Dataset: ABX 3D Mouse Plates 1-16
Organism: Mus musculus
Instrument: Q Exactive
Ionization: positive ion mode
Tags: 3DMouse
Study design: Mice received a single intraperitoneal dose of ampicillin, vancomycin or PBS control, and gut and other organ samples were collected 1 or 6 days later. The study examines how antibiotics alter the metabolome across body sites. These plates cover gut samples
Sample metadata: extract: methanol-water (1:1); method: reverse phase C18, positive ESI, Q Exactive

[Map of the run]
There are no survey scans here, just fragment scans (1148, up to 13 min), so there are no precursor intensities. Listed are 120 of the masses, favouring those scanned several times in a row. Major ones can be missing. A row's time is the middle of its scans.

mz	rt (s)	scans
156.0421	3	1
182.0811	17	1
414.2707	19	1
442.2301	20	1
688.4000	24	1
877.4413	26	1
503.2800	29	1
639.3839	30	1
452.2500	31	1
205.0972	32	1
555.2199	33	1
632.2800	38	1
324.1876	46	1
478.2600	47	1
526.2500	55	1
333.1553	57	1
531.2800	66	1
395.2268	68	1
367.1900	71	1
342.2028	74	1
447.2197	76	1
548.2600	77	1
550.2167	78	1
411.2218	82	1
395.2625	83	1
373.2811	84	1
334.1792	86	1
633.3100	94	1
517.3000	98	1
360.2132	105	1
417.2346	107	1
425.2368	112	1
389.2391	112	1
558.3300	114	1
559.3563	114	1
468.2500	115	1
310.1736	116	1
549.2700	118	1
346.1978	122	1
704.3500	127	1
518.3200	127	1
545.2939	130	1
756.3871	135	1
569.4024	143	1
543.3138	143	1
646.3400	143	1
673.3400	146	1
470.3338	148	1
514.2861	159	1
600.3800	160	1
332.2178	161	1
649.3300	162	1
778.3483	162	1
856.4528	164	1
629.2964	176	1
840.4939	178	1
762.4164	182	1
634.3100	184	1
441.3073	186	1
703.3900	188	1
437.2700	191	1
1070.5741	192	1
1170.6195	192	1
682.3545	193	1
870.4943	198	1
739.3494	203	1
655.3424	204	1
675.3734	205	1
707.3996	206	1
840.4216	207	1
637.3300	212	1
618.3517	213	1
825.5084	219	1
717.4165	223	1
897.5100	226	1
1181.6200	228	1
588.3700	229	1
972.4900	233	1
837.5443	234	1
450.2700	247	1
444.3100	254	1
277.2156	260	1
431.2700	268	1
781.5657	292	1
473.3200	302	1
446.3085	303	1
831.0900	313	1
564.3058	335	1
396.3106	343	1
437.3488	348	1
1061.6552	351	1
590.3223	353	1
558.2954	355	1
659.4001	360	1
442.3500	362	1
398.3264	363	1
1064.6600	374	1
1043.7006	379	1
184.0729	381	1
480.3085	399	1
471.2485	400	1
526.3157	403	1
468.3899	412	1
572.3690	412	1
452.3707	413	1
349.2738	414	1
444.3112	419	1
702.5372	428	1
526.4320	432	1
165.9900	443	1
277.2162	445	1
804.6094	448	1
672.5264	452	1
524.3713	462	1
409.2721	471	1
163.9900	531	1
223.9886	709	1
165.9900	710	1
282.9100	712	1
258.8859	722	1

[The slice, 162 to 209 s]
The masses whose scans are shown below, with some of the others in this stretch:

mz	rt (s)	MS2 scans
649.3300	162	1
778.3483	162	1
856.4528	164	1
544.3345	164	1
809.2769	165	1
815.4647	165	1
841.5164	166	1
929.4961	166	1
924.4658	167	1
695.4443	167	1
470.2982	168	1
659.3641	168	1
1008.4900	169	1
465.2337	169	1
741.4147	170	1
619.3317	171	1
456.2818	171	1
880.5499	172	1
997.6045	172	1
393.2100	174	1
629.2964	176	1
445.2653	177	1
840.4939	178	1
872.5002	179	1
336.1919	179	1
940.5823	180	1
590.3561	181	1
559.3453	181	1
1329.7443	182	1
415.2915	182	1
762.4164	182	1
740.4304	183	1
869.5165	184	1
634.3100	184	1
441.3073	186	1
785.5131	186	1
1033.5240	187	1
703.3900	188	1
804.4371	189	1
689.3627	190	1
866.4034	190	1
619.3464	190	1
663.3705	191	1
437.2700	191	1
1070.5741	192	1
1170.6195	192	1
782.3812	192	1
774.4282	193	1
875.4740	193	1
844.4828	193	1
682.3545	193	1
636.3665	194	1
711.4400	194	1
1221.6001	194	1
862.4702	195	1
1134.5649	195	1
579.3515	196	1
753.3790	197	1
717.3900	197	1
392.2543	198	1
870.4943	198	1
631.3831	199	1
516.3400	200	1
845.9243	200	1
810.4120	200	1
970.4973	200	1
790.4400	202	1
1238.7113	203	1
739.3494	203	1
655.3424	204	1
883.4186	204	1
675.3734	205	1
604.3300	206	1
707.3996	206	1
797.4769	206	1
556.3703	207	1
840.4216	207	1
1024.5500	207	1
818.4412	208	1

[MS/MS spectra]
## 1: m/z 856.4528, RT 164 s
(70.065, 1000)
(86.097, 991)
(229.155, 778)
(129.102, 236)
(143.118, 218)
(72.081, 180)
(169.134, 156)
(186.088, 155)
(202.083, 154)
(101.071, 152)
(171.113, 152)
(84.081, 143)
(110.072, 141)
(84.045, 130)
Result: Ion C36H62N11O13+, likely [M+H]+ of C36H61N11O13; structure open. (p = 0.85).
Peak assignments: 229.155: C11H21N2O3+; 186.088: C7H12N3O3+; 171.113: C8H15N2O2+; 169.134: C9H17N2O+; 143.118: C7H15N2O+; 110.072: C5H8N3+; 101.071: C4H9N2O+; 86.097: C5H12N+; 84.081: C5H10N+; 84.045: C4H6NO+; 72.081: C4H10N+; 70.065: C4H8N+

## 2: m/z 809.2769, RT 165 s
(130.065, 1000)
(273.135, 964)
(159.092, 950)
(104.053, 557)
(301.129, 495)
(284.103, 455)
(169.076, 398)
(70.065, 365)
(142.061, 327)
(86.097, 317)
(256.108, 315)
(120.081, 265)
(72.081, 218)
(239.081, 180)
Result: Likely CSCCC(NC(=O)C(CC(=O)O)NC(=O)C(CC(=O)O)NC(=O)C(Cc1c[nH]c2ccccc12)NC(=O)C(N)CC(N)=O)C(=O)NC(CCC(=O)O)C(=O)O or a close isomer (C33H44N8O14S, [M+H]+). (p = 0.78).
Peak assignments: 159.092: C10H11N2+; 142.061: C5H8N3O2+; 130.065: C9H8N+; 104.053: C4H10NS+; 86.097: C5H12N+; 72.081: C4H10N+; 70.065: C4H8N+

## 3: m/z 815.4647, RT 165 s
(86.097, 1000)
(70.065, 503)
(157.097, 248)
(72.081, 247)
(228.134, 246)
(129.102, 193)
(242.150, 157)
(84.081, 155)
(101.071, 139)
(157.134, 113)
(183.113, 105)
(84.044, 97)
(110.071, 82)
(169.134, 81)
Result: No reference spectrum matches. Formula: undetermined. Fragments with one fitting formula: 169.134 C9H17N2O+, 157.134 C8H17N2O+, 157.097 C7H13N2O2+, 110.071 C5H8N3+, 101.071 C4H9N2O+, 86.097 C5H12N+, 84.081 C5H10N+, 84.044 C4H6NO+, 72.081 C4H10N+, 70.065 C4H8N+.

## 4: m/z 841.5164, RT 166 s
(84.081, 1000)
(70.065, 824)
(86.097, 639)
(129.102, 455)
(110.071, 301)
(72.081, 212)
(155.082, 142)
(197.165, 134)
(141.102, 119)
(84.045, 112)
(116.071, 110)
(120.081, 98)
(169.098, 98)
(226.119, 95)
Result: Ion formula probably C38H69N10O11+. (p = 0.55).
Peak assignments: 226.119: C10H16N3O3+; 197.165: C11H21N2O+; 169.098: C8H13N2O2+; 155.082: C7H11N2O2+; 141.102: C7H13N2O+; 116.071: C5H10NO2+; 110.071: C5H8N3+; 86.097: C5H12N+; 84.081: C5H10N+; 84.045: C4H6NO+; 72.081: C4H10N+; 70.065: C4H8N+

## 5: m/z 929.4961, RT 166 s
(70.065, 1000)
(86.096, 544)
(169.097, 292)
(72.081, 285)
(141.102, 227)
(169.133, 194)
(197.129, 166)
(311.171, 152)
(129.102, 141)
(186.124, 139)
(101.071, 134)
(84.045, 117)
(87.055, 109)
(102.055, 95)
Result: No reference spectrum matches. Formula: undetermined. Fragments with one fitting formula: 141.102 C7H13N2O+, 102.055 C4H8NO2+, 101.071 C4H9N2O+, 87.055 C3H7N2O+, 86.096 C5H12N+, 84.045 C4H6NO+, 72.081 C4H10N+, 70.065 C4H8N+.

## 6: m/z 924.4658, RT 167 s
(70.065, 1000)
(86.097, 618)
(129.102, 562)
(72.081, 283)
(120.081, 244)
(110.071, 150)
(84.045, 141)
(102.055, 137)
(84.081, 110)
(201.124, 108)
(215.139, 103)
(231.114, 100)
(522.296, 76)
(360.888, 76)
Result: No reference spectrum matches. Formula: undetermined. Fragments with one fitting formula: 110.071 C5H8N3+, 102.055 C4H8NO2+, 86.097 C5H12N+, 84.081 C5H10N+, 84.045 C4H6NO+, 72.081 C4H10N+, 70.065 C4H8N+.

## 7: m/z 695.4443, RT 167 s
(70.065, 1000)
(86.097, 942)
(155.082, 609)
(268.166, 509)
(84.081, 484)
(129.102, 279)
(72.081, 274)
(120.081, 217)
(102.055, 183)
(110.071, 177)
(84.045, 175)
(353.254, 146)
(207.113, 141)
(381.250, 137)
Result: Ion C33H59N8O8+, likely [M+H]+ of C33H58N8O8; structure open. (p = 0.77).
Peak assignments: 268.166: C13H22N3O3+; 207.113: C11H15N2O2+; 155.082: C7H11N2O2+; 110.071: C5H8N3+; 102.055: C4H8NO2+; 86.097: C5H12N+; 84.081: C5H10N+; 84.045: C4H6NO+; 72.081: C4H10N+; 70.065: C4H8N+

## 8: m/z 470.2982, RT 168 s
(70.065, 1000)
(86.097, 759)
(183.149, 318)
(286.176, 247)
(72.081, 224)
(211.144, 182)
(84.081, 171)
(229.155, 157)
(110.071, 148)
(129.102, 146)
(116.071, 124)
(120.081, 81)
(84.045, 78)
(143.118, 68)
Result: Ion C22H40N5O6+, likely [M+H]+ of C22H39N5O6; structure open. A better scan would help confirm this. (p = 0.91).
Peak assignments: 286.176: C13H24N3O4+ loss of C9H16N2O2; 229.155: C11H21N2O3+; 211.144: C11H19N2O2+; 183.149: C10H19N2O+; 143.118: C7H15N2O+; 116.071: C5H10NO2+; 110.071: C5H8N3+; 86.097: C5H12N+; 84.081: C5H10N+; 84.045: C4H6NO+; 72.081: C4H10N+; 70.065: C4H8N+

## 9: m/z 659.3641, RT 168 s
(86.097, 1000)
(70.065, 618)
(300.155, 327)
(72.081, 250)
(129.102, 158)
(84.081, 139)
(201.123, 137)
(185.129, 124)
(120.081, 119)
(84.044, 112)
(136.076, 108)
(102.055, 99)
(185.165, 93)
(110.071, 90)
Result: Ion formula probably C29H51N6O11+. The call may need more than this one scan. (p = 0.64).
Peak assignments: 300.155: C13H22N3O5+; 201.123: C9H17N2O3+; 185.165: C10H21N2O+; 185.129: C9H17N2O2+; 136.076: C8H10NO+; 110.071: C5H8N3+; 102.055: C4H8NO2+; 86.097: C5H12N+; 84.081: C5H10N+; 84.044: C4H6NO+; 72.081: C4H10N+; 70.065: C4H8N+

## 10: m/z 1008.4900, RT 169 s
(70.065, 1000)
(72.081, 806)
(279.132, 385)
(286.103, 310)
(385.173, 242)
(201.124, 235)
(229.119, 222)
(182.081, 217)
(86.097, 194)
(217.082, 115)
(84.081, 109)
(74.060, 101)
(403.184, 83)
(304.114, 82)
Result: Ion formula probably C45H70N9O17+. (p = 0.69).
Peak assignments: 304.114: C11H18N3O7+; 286.103: C11H16N3O6+; 201.124: C9H17N2O3+; 182.081: C9H12NO3+; 86.097: C5H12N+; 84.081: C5H10N+; 74.060: C3H8NO+; 72.081: C4H10N+; 70.065: C4H8N+

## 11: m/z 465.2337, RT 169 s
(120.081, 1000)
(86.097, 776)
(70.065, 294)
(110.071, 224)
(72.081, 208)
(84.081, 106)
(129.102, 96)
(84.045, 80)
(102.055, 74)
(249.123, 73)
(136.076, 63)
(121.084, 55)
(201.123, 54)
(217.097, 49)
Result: Ion C22H33N4O7+, likely [M+H]+ of C22H32N4O7; structure open. A better scan would help confirm this. (p = 0.90).
Peak assignments: 249.123: C13H17N2O3+; 217.097: C12H13N2O2+; 201.123: C9H17N2O3+; 136.076: C8H10NO+; 110.071: C5H8N3+; 102.055: C4H8NO2+; 86.097: C5H12N+; 84.081: C5H10N+; 84.045: C4H6NO+; 72.081: C4H10N+; 70.065: C4H8N+
Candidates for C22H32N4O7 [M+H]+, with the chance of each: CC(C)CC(NC(=O)CN)C(=O)NC(Cc1ccccc1)C(=O)NC(CCC(=O)O)C(=O)O (in silico) 13%; CCC(C)C(NC(=O)CN)C(=O)NC(Cc1ccccc1)C(=O)NC(CCC(=O)O)C(=O)O (in silico) 3%; something else 84%

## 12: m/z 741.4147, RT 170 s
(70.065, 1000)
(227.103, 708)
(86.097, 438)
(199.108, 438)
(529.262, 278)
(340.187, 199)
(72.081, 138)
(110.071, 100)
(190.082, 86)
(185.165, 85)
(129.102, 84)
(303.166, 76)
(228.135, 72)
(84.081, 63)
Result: Ion C33H57N8O11+, likely [M+H]+ of C33H56N8O11; structure open. (p = 0.75).
Peak assignments: 529.262: C22H37N6O9+; 303.166: C12H23N4O5+; 228.135: C10H18N3O3+; 227.103: C10H15N2O4+; 199.108: C9H15N2O3+; 190.082: C6H12N3O4+; 185.165: C10H21N2O+; 110.071: C5H8N3+; 86.097: C5H12N+; 84.081: C5H10N+; 72.081: C4H10N+; 70.065: C4H8N+

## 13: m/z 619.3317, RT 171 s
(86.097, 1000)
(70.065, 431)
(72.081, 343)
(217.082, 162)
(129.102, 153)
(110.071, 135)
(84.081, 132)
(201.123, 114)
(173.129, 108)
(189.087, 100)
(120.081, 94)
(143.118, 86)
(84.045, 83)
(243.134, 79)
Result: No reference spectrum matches. Formula: undetermined. Fragments with one fitting formula: 173.129 C8H17N2O2+, 143.118 C7H15N2O+, 110.071 C5H8N3+, 86.097 C5H12N+, 84.081 C5H10N+, 84.045 C4H6NO+, 72.081 C4H10N+, 70.065 C4H8N+.

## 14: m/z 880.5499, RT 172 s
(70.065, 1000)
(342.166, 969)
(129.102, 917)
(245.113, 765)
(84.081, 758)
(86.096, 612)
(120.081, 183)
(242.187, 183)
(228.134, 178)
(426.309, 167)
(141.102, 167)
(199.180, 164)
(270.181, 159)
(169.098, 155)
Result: Ion formula probably C42H74N9O11+. (p = 0.53).
Peak assignments: 270.181: C13H24N3O3+; 245.113: C10H17N2O5+; 242.187: C12H24N3O2+; 228.134: C10H18N3O3+; 199.180: C11H23N2O+; 169.098: C8H13N2O2+; 141.102: C7H13N2O+; 86.096: C5H12N+; 84.081: C5H10N+; 70.065: C4H8N+

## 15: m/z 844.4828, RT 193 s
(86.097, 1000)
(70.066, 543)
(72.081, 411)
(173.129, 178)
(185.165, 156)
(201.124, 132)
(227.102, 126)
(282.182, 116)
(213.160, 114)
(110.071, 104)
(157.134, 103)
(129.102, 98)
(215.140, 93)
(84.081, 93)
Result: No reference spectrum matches. Formula: undetermined. Fragments with one fitting formula: 157.134 C8H17N2O+, 110.071 C5H8N3+, 86.097 C5H12N+, 84.081 C5H10N+, 72.081 C4H10N+, 70.066 C4H8N+.

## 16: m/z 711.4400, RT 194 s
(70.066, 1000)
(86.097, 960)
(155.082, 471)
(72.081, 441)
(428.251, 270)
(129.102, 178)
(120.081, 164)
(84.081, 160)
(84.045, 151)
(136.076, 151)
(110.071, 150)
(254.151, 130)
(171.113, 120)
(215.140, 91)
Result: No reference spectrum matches. Formula: undetermined. Fragments with one fitting formula: 171.113 C8H15N2O2+, 155.082 C7H11N2O2+, 136.076 C8H10NO+, 110.071 C5H8N3+, 86.097 C5H12N+, 84.081 C5H10N+, 84.045 C4H6NO+, 72.081 C4H10N+, 70.066 C4H8N+.

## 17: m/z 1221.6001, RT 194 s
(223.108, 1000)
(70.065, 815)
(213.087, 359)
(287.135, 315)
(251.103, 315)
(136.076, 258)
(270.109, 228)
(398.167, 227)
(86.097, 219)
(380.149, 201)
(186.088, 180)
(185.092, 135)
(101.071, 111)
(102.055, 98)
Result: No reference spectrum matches. Formula: undetermined. Fragments with one fitting formula: 136.076 C8H10NO+, 102.055 C4H8NO2+, 101.071 C4H9N2O+, 86.097 C5H12N+, 70.065 C4H8N+.

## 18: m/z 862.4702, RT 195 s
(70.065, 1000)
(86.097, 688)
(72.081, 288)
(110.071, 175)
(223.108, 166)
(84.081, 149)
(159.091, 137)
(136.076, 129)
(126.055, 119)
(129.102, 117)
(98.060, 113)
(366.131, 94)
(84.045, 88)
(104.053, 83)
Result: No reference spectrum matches. Formula: undetermined. Fragments with one fitting formula: 159.091 C10H11N2+, 136.076 C8H10NO+, 126.055 C6H8NO2+, 110.071 C5H8N3+, 98.060 C5H8NO+, 86.097 C5H12N+, 84.081 C5H10N+, 84.045 C4H6NO+, 72.081 C4H10N+, 70.065 C4H8N+.

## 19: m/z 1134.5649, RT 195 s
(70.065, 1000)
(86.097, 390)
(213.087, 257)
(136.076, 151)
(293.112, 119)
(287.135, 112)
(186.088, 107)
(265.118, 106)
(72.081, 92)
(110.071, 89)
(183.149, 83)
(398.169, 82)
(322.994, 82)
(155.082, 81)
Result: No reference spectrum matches. Formula: undetermined. Fragments with one fitting formula: 155.082 C7H11N2O2+, 136.076 C8H10NO+, 110.071 C5H8N3+, 86.097 C5H12N+, 72.081 C4H10N+, 70.065 C4H8N+.

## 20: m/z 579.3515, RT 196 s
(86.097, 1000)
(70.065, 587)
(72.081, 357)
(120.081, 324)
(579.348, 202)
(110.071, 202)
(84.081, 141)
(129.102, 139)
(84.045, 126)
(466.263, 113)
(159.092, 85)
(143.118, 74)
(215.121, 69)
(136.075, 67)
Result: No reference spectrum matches. Formula candidates: C28H47N6O7+, score 0.08. Fragments with one fitting formula: 159.092 C10H11N2+, 143.118 C7H15N2O+, 110.071 C5H8N3+, 86.097 C5H12N+, 84.081 C5H10N+, 84.045 C4H6NO+, 72.081 C4H10N+, 70.065 C4H8N+.

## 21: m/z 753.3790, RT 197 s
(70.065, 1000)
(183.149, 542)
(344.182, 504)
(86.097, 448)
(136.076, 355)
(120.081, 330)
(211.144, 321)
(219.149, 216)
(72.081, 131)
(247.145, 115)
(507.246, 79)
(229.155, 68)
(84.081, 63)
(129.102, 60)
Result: Ion C38H53N6O10+, likely [M+H]+ of C38H52N6O10; structure open. (p = 0.87).
Peak assignments: 507.246: C24H35N4O8+; 344.182: C15H26N3O6+; 247.145: C14H19N2O2+; 229.155: C11H21N2O3+; 219.149: C13H19N2O+; 211.144: C11H19N2O2+; 183.149: C10H19N2O+; 136.076: C8H10NO+; 86.097: C5H12N+; 84.081: C5H10N+; 72.081: C4H10N+; 70.065: C4H8N+

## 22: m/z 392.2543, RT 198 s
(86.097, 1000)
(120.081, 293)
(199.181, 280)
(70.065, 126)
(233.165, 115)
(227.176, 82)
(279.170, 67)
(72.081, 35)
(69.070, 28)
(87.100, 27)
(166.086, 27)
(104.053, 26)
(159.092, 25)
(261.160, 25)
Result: Tentatively Leu-Leu-Phe, CC(C)CC(N)C(=O)NC(CC(C)C)C(=O)NC(Cc1ccccc1)C(=O)O or a related isomer (C21H33N3O4, [M+H]+). (p = 0.52).
Peak assignments: 279.170: C15H23N2O3+ loss of C6H11NO; 233.165: C14H21N2O+ loss of C7H13NO3; 227.176: C12H23N2O2+ loss of C9H11NO2; 199.181: C11H23N2O+ loss of C10H11NO3; 86.097: C5H12N+; 70.065: C4H8N+
Candidates for C21H33N3O4 [M+H]+, with the chance of each: Leu-Leu-Phe, CC(C)CC(N)C(=O)NC(CC(C)C)C(=O)NC(Cc1ccccc1)C(=O)O 21%; Ile-Leu-Phe, CCC(C)C(N)C(=O)NC(CC(C)C)C(=O)NC(Cc1ccccc1)C(=O)O 5%; Leu-Ile-Phe, CCC(C)C(NC(=O)C(N)CC(C)C)C(=O)NC(Cc1ccccc1)C(=O)O 5%; Ile-Ile-Phe, CCC(C)C(N)C(=O)NC(C(=O)NC(Cc1ccccc1)C(=O)O)C(C)CC 4%; something else 65%

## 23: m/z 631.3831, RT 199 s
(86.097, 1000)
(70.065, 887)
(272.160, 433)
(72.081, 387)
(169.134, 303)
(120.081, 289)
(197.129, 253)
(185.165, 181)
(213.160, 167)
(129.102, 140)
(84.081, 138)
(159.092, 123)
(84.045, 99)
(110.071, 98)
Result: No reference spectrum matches. Formula: undetermined. Fragments with one fitting formula: 169.134 C9H17N2O+, 159.092 C10H11N2+, 110.071 C5H8N3+, 86.097 C5H12N+, 84.081 C5H10N+, 84.045 C4H6NO+, 72.081 C4H10N+, 70.065 C4H8N+.

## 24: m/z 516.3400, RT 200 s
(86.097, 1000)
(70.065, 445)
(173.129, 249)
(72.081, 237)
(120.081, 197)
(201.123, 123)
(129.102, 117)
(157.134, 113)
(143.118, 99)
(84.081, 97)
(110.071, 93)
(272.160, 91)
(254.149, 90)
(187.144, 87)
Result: Ion formula probably C24H46N5O7+. (p = 0.88).
Peak assignments: 272.160: C12H22N3O4+; 254.149: C12H20N3O3+; 201.123: C9H17N2O3+; 187.144: C9H19N2O2+; 173.129: C8H17N2O2+; 157.134: C8H17N2O+; 143.118: C7H15N2O+; 110.071: C5H8N3+; 86.097: C5H12N+; 84.081: C5H10N+; 72.081: C4H10N+; 70.065: C4H8N+

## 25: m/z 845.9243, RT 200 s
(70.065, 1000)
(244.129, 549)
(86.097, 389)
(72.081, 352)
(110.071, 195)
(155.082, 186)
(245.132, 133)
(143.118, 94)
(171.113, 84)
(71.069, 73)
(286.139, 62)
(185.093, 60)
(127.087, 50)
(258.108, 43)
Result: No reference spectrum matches. Formula: undetermined. Fragments with one fitting formula: 171.113 C8H15N2O2+, 155.082 C7H11N2O2+, 143.118 C7H15N2O+, 110.071 C5H8N3+, 86.097 C5H12N+, 72.081 C4H10N+, 70.065 C4H8N+.

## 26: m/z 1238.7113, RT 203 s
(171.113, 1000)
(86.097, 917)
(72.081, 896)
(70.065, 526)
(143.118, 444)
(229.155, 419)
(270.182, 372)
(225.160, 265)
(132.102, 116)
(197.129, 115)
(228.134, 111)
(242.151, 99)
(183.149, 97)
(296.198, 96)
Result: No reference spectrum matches. Formula: undetermined. Fragments with one fitting formula: 171.113 C8H15N2O2+, 143.118 C7H15N2O+, 132.102 C6H14NO2+, 86.097 C5H12N+, 72.081 C4H10N+, 70.065 C4H8N+.

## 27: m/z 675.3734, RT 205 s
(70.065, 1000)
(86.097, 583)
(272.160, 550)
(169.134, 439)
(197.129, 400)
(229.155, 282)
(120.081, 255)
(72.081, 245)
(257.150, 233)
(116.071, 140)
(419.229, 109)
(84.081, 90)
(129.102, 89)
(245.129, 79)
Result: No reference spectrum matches. Formula: undetermined. Fragments with one fitting formula: 169.134 C9H17N2O+, 116.071 C5H10NO2+, 86.097 C5H12N+, 84.081 C5H10N+, 72.081 C4H10N+, 70.065 C4H8N+.

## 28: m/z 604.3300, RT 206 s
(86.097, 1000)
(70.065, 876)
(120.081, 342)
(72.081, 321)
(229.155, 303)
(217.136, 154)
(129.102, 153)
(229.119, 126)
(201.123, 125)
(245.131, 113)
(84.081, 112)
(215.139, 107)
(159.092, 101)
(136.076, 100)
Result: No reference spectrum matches. Formula: undetermined. Fragments with one fitting formula: 159.092 C10H11N2+, 136.076 C8H10NO+, 86.097 C5H12N+, 84.081 C5H10N+, 72.081 C4H10N+, 70.065 C4H8N+.

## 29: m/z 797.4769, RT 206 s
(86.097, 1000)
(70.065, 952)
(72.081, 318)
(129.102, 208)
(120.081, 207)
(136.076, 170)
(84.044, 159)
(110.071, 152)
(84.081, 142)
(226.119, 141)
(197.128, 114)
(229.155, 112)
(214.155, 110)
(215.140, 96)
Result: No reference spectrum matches. Formula: undetermined. Fragments with one fitting formula: 136.076 C8H10NO+, 110.071 C5H8N3+, 86.097 C5H12N+, 84.081 C5H10N+, 84.044 C4H6NO+, 72.081 C4H10N+, 70.065 C4H8N+.

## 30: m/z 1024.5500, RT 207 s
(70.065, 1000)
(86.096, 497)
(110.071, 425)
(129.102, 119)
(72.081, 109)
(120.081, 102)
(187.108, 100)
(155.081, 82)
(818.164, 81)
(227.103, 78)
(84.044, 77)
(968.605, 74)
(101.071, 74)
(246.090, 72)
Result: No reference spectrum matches. Formula: undetermined. Fragments with one fitting formula: 110.071 C5H8N3+, 101.071 C4H9N2O+, 86.096 C5H12N+, 84.044 C4H6NO+, 72.081 C4H10N+, 70.065 C4H8N+.

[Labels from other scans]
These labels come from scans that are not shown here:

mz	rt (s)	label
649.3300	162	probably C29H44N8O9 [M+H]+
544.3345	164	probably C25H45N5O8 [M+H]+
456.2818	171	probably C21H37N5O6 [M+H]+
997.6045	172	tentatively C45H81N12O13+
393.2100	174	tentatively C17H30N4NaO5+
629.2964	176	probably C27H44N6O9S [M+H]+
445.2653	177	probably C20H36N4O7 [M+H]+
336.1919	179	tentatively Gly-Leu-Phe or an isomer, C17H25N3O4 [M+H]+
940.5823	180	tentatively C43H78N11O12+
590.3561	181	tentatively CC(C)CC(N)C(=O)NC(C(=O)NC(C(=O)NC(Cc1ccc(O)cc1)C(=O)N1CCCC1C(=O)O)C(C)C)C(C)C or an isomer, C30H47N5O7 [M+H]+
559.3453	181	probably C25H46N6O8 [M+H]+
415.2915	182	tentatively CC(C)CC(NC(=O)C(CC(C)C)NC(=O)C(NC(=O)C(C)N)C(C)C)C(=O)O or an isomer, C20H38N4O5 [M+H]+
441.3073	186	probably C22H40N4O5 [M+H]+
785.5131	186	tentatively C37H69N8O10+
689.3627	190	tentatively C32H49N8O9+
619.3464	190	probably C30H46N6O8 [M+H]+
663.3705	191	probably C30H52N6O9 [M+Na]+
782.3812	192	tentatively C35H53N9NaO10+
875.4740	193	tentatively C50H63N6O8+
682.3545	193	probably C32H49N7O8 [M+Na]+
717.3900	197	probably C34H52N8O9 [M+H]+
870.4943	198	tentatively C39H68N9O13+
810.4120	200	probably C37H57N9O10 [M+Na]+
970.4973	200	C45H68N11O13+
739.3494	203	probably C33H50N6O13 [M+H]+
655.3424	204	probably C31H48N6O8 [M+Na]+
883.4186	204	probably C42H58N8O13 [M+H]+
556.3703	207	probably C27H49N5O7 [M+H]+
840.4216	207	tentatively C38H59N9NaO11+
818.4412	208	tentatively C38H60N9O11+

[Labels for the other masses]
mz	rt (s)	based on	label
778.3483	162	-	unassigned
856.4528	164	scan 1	probably C36H61N11O13 [M+H]+
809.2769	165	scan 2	likely CSCCC(NC(=O)C(CC(=O)O)NC(=O)C(CC(=O)O)NC(=O)C(Cc1c[nH]c2ccccc12)NC(=O)C(N)CC(N)=O)C(=O)NC(CCC(=O)O)C(=O)O or an isomer, C33H44N8O14S [M+H]+
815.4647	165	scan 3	unassigned
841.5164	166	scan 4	tentatively C38H69N10O11+
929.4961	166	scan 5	unassigned
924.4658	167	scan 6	unassigned
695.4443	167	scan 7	probably C33H58N8O8 [M+H]+
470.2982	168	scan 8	probably C22H39N5O6 [M+H]+
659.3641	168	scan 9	tentatively C29H51N6O11+
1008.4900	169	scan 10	tentatively C45H70N9O17+
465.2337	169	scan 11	probably C22H32N4O7 [M+H]+
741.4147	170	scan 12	probably C33H56N8O11 [M+H]+
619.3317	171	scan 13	unassigned
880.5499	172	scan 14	tentatively C42H74N9O11+
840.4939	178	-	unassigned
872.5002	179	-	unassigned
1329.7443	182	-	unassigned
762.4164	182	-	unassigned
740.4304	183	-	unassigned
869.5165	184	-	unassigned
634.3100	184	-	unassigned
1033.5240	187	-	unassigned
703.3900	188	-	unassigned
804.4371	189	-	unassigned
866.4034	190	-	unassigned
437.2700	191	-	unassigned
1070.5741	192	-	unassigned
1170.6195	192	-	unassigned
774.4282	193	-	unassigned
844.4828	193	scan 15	unassigned
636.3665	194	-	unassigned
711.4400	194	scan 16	unassigned
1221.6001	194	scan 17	unassigned
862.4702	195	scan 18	unassigned
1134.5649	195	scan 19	unassigned
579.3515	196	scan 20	unassigned
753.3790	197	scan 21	probably C38H52N6O10 [M+H]+
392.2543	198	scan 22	tentatively Leu-Leu-Phe or an isomer, C21H33N3O4 [M+H]+
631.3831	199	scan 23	unassigned
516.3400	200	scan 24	tentatively C24H46N5O7+
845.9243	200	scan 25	unassigned
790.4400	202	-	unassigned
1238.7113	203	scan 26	unassigned
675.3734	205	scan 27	unassigned
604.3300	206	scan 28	unassigned
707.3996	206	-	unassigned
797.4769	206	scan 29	unassigned
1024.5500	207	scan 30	unassigned